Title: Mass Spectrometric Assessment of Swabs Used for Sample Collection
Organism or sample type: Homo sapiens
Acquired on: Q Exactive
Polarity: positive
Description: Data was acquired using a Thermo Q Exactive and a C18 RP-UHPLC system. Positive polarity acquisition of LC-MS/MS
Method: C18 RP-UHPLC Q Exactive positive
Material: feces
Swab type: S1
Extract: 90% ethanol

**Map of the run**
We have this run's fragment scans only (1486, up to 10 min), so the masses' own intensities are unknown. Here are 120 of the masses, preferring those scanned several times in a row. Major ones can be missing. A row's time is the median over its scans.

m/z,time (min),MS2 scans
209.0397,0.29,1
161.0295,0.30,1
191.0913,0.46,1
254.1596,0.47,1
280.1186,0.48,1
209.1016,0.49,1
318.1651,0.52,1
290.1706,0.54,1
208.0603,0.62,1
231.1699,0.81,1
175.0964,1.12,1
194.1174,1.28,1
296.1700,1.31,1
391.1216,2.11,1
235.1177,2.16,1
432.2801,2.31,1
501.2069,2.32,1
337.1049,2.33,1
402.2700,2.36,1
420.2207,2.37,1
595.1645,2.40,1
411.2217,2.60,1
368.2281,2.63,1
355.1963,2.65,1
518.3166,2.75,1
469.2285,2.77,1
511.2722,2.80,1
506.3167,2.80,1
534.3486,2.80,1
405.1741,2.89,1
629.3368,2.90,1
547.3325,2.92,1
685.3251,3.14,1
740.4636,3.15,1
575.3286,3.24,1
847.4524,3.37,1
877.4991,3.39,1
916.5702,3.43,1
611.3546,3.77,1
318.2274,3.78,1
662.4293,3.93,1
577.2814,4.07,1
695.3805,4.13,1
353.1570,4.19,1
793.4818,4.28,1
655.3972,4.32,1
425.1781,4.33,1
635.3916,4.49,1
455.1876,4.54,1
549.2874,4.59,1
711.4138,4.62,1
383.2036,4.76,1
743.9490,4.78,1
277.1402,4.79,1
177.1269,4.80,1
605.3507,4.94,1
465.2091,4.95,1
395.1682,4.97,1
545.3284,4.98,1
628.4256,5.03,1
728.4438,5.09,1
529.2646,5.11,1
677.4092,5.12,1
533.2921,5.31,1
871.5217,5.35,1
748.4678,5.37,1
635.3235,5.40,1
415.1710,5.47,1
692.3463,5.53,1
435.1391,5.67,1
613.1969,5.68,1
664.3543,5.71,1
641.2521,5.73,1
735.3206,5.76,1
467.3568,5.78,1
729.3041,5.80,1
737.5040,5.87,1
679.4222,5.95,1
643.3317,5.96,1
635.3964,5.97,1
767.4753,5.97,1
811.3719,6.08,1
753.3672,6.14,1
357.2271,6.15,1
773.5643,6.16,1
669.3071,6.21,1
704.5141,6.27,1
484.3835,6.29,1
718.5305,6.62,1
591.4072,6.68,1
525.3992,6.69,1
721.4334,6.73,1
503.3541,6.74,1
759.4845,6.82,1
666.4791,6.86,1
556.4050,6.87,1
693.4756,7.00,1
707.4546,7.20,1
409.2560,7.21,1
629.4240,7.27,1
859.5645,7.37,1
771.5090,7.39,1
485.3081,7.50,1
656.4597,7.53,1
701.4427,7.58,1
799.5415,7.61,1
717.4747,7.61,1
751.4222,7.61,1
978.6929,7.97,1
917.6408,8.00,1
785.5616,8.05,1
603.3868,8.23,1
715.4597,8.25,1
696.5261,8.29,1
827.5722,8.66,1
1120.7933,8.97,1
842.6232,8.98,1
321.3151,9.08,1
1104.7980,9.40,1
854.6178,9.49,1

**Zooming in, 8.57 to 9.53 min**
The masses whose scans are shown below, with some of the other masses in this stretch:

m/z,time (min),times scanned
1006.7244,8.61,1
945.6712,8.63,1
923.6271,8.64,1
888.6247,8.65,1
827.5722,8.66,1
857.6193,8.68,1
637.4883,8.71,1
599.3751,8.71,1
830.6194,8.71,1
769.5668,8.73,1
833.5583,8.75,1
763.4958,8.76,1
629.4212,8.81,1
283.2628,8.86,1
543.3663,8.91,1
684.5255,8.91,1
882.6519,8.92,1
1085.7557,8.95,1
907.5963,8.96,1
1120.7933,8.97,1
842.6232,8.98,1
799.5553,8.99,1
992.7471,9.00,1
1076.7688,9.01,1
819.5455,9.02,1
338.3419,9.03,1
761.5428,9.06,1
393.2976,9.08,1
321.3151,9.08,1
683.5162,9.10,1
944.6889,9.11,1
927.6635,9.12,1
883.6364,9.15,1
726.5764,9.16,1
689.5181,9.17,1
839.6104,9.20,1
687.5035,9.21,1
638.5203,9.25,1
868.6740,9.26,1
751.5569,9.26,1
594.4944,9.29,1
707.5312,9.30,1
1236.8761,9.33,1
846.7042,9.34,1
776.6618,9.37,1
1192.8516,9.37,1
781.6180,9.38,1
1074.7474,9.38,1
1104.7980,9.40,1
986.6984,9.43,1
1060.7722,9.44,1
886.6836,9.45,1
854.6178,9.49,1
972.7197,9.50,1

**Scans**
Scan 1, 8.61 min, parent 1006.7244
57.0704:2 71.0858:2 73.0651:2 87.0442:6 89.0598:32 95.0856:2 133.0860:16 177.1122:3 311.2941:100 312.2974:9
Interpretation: C50H104NO18+; most likely C50H100O18 as [M+NH4]+. No structure assigned. (p = 0.93).
Annotated peaks:
- 87.0442 C4H7O2+
- 89.0598 C4H9O2+
- 311.2941 C20H39O2+
Ranked candidates for C50H100O18 [M+NH4]+:
- CCCCCCCCCCCCCCCCCC(=O)OCCOCCOCCOCCOCCOCCOCCOCCOCCOCCOCCOCCOCCOCCOCCOCCO (in silico), p=21%
- none of these, p=79%

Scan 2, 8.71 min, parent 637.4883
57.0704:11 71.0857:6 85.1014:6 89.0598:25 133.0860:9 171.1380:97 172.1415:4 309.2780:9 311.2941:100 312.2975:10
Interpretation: The ion is C34H69O10+. (p = 0.95). Likely class: Fatty Acyls.
Annotated peaks:
- 57.0704 C4H9+
- 71.0857 C5H11+
- 85.1014 C6H13+
- 171.1380 C10H19O2+
- 309.2780 C20H37O2+
- 311.2941 C20H39O2+

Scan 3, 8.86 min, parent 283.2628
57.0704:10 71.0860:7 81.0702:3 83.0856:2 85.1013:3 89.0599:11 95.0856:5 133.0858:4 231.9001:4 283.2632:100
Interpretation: The ion is C18H35O2+. (p = 1.00).
Annotated peaks:
- 57.0704 C4H9+
- 71.0860 C5H11+
- 81.0702 C6H9+
- 83.0856 C6H11+
- 85.1013 C6H13+
- 95.0856 C7H11+
- 283.2632 C18H35O2+ (precursor)
Ranked candidates for C18H36O3 [M+H-H2O]+:
- 2-Hydroxyethyl palmitate, CCCCCCCCCCCCCCCC(=O)OCCO, p=14%
- none of these, p=86%

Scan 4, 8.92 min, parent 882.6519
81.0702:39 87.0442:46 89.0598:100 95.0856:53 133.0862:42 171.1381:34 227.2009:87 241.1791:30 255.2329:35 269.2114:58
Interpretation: Fragments with one fitting formula: 171.1381 C10H19O2+, 95.0856 C7H11+, 89.0598 C4H9O2+, 87.0442 C4H7O2+, 81.0702 C6H9+. Possible markers: 89.0598 (polyethylene glycol unit).

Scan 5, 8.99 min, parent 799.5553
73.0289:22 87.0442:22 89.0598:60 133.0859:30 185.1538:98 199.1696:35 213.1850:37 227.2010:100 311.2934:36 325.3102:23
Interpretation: Fragments with one fitting formula: 89.0598 C4H9O2+, 87.0442 C4H7O2+, 73.0289 C3H5O2+. Possible markers: 89.0598 (polyethylene glycol unit).

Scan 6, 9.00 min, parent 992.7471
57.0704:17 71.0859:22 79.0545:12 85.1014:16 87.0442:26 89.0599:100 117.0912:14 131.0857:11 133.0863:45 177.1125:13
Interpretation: Tentatively CCCCCCCCCCCCCCCCCCOCCOCCOCCOCCOCCOCCOCCOCCOCCOCCOCCOCCOCCOCCOCCOCCO or a related isomer (C50H102O17, [M+NH4]+). (p = 0.60).
Annotated peaks:
- 57.0704 C4H9+
- 71.0859 C5H11+
- 79.0545 C6H7+
- 85.1014 C6H13+
- 87.0442 C4H7O2+
- 89.0599 C4H9O2+
- 117.0912 C6H13O2+
- 131.0857 C10H11+

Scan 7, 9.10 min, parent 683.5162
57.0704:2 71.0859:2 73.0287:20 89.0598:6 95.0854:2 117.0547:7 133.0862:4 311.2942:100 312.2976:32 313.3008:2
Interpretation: Fragments with one fitting formula: 117.0547 C5H9O3+, 89.0598 C4H9O2+, 73.0287 C3H5O2+.

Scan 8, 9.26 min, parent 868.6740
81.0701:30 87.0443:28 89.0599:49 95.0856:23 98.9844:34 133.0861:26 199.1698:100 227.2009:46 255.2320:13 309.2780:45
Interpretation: Fragments with one fitting formula: 95.0856 C7H11+, 89.0599 C4H9O2+, 87.0443 C4H7O2+, 81.0701 C6H9+. Possible markers: 89.0599 (polyethylene glycol unit).

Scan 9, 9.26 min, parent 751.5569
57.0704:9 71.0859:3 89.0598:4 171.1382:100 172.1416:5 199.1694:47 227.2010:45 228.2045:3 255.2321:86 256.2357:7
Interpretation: Tentative composition C40H79O12+. (p = 0.50).
Annotated peaks:
- 57.0704 C4H9+
- 171.1382 C10H19O2+
- 199.1694 C12H23O2+
- 227.2010 C14H27O2+
- 255.2321 C16H31O2+
Ranked candidates for C40H78O12 [M+H]+:
- CCCCCCCCCCCCCC(=O)OCCOCCOCCOCCOCCOCCOCCOCCOCCOC(=O)CCCCCCC (in silico), p=23%
- none of these, p=77%

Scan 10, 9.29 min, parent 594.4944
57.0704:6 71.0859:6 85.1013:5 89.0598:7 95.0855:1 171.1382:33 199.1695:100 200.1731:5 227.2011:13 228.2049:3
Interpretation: Ranked ion formulas (unconfirmed): C32H68NO8+, score 0.79. If right, neutral C32H64O8, [M+NH4]+. If C32H68NO8+: fragment formulas: 227.2011 C14H27O2+, 199.1695 C12H23O2+, 171.1382 C10H19O2+, 85.1013 C6H13+, 71.0859 C5H11+, 57.0704 C4H9+.

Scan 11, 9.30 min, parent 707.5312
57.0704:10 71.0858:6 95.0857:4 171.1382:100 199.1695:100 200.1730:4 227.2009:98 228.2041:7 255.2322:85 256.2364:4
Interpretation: Tentative composition C38H75O11+. (p = 0.54).
Annotated peaks:
- 57.0704 C4H9+
- 71.0858 C5H11+
- 95.0857 C7H11+
- 171.1382 C10H19O2+
- 199.1695 C12H23O2+
- 227.2009 C14H27O2+
- 255.2322 C16H31O2+
Ranked candidates for C38H74O11 [M+H]+:
- CCCCCCCCCCCCCC(=O)OCCOCCOCCOCCOCCOCCOCCOCCOC(=O)CCCCCCC (in silico), p=14%
- none of these, p=86%

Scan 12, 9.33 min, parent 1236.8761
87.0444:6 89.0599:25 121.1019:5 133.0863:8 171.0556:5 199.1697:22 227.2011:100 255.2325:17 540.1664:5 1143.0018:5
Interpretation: Fragments with one fitting formula: 89.0599 C4H9O2+, 87.0444 C4H7O2+. Possible markers: 89.0599 (polyethylene glycol unit).

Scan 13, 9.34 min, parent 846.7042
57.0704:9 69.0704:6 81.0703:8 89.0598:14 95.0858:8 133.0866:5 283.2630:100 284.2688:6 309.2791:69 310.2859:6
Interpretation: Fragments with one fitting formula: 95.0858 C7H11+, 89.0598 C4H9O2+, 81.0703 C6H9+, 69.0704 C5H9+, 57.0704 C4H9+.

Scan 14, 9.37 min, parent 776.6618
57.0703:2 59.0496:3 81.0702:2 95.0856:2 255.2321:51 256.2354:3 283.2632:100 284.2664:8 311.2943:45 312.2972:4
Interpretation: Tentative composition C44H90NO9+. (p = 0.66).
Annotated peaks:
- 255.2321 C16H31O2+
- 283.2632 C18H35O2+
- 311.2943 C20H39O2+

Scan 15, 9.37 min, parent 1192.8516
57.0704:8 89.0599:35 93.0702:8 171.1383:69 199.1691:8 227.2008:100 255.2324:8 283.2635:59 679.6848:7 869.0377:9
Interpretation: Fragments with one fitting formula: 171.1383 C10H19O2+, 93.0702 C7H9+, 89.0599 C4H9O2+, 57.0704 C4H9+. Possible markers: 89.0599 (polyethylene glycol unit).

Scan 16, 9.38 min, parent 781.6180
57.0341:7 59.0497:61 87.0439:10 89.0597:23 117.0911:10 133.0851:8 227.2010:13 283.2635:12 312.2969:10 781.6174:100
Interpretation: Fragments with one fitting formula: 117.0911 C6H13O2+, 89.0597 C4H9O2+, 87.0439 C4H7O2+, 59.0497 C3H7O+, 57.0341 C3H5O+. Possible markers: 89.0597 (polyethylene glycol unit).

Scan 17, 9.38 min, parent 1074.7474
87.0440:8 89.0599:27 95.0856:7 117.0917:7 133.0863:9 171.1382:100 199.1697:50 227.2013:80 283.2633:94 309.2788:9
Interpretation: Fragments with one fitting formula: 171.1382 C10H19O2+, 117.0917 C6H13O2+, 95.0856 C7H11+, 89.0599 C4H9O2+, 87.0440 C4H7O2+. Possible markers: 89.0599 (polyethylene glycol unit).

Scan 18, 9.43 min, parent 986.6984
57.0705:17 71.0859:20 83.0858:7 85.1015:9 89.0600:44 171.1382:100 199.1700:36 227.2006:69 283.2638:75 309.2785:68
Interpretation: Fragments with one fitting formula: 171.1382 C10H19O2+, 89.0600 C4H9O2+, 85.1015 C6H13+, 83.0858 C6H11+, 71.0859 C5H11+, 57.0705 C4H9+. Possible markers: 89.0600 (polyethylene glycol unit).

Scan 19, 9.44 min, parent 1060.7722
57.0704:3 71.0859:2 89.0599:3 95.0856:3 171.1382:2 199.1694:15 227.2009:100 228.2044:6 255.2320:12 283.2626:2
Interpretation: C54H110NO18+; most likely C54H106O18 as [M+NH4]+. No structure assigned. (p = 0.75).
Annotated peaks:
- 199.1694 C12H23O2+
- 227.2009 C14H27O2+
- 255.2320 C16H31O2+
Ranked candidates for C54H106O18 [M+NH4]+:
- CCCCCCCCCCCC(=O)OCCOCCOCCOCCOCCOCCOCCOCCOCCOCCOCCOCCOCCOCCOCCOC(=O)CCCCCCCCCCC (in silico), p=12%
- CCCCCCCCCCCCCC(=O)OCCOCCOCCOCCOCCOCCOCCOCCOCCOCCOCCOCCOCCOCCOCCOC(=O)CCCCCCCCC (in silico), p=5%
- none of these, p=83%

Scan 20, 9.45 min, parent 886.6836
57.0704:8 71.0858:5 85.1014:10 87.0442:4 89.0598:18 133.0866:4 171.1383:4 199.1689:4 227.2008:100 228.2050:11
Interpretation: Fragments with one fitting formula: 89.0598 C4H9O2+, 85.1014 C6H13+, 57.0704 C4H9+. Possible markers: 89.0598 (polyethylene glycol unit).

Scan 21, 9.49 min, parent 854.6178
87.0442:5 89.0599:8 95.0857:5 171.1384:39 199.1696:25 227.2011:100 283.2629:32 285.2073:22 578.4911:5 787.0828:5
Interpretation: Tentative composition C44H88NO14+. (p = 0.68).
Annotated peaks:
- 87.0442 C4H7O2+
- 89.0599 C4H9O2+
- 95.0857 C7H11+
- 171.1384 C10H19O2+
- 199.1696 C12H23O2+
- 227.2011 C14H27O2+
- 283.2629 C18H35O2+
- 285.2073 C16H29O4+

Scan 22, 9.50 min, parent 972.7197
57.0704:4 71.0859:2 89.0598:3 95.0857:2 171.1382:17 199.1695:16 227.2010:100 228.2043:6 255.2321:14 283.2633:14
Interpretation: C50H102NO16+; most likely C50H98O16 as [M+NH4]+. No structure assigned. (p = 0.92). Likely class: Glycerolipids.
Annotated peaks:
- 171.1382 C10H19O2+
- 199.1695 C12H23O2+
- 227.2010 C14H27O2+
- 255.2321 C16H31O2+
- 283.2633 C18H35O2+

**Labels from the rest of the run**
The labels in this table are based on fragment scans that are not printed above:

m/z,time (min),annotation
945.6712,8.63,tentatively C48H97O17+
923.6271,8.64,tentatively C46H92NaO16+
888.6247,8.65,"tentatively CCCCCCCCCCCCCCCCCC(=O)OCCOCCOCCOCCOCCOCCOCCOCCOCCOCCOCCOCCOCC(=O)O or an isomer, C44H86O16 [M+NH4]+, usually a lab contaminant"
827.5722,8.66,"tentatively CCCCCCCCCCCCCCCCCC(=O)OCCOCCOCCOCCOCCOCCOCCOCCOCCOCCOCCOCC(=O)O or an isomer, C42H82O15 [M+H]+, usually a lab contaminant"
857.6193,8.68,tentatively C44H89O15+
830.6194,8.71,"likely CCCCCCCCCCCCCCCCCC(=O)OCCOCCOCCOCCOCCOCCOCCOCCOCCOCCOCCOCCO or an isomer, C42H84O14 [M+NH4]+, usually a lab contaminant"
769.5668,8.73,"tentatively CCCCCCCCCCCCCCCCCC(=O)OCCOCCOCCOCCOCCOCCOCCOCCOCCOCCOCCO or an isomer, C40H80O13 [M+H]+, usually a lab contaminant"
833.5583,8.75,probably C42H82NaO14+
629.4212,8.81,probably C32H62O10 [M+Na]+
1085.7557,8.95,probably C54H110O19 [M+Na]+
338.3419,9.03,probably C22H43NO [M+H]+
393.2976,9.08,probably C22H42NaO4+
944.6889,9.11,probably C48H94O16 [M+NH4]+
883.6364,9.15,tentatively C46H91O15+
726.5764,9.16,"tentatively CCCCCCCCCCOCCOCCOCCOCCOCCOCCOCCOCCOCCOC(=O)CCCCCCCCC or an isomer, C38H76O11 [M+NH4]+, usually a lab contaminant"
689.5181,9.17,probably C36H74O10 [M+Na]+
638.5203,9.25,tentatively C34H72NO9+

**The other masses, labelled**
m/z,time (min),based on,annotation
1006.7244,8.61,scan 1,probably C50H100O18 [M+NH4]+
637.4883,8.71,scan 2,C34H69O10+
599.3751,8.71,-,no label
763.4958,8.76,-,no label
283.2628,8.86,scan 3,C18H35O2+
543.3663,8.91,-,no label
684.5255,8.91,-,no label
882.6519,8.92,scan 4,no label
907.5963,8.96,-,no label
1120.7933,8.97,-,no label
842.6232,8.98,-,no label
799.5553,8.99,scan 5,no label
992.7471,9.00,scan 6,"tentatively CCCCCCCCCCCCCCCCCCOCCOCCOCCOCCOCCOCCOCCOCCOCCOCCOCCOCCOCCOCCOCCOCCO or an isomer, C50H102O17 [M+NH4]+, usually a lab contaminant"
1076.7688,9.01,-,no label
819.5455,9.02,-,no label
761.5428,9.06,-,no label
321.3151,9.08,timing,probably [M+H-NH3]+ of the molecule that gives 338.3419 (C22H43NO)
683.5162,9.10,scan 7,no label
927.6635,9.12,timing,probably [M+H]+ of the molecule that gives 944.6889 (C48H94O16)
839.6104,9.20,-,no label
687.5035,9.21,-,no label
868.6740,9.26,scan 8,no label
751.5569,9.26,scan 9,tentatively C40H79O12+
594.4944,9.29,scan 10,no label
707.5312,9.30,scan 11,tentatively C38H75O11+
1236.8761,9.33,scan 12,no label
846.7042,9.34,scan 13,no label
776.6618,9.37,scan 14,tentatively C44H90NO9+
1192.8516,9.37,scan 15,no label
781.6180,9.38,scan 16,no label
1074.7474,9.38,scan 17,no label
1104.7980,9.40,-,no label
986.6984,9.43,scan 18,no label
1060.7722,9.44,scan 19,probably C54H106O18 [M+NH4]+
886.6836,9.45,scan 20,no label
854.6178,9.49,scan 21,tentatively C44H88NO14+
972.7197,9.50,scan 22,probably C50H98O16 [M+NH4]+

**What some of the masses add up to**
- At 9.03 min, 2 masses probably come from one molecule, C22H43NO: 338.3419 [M+H]+ and 321.3151 [M+H-NH3]+.
- At 9.11 min, 2 masses probably come from one molecule, C48H94O16: 944.6889 [M+NH4]+ and 927.6635 [M+H]+.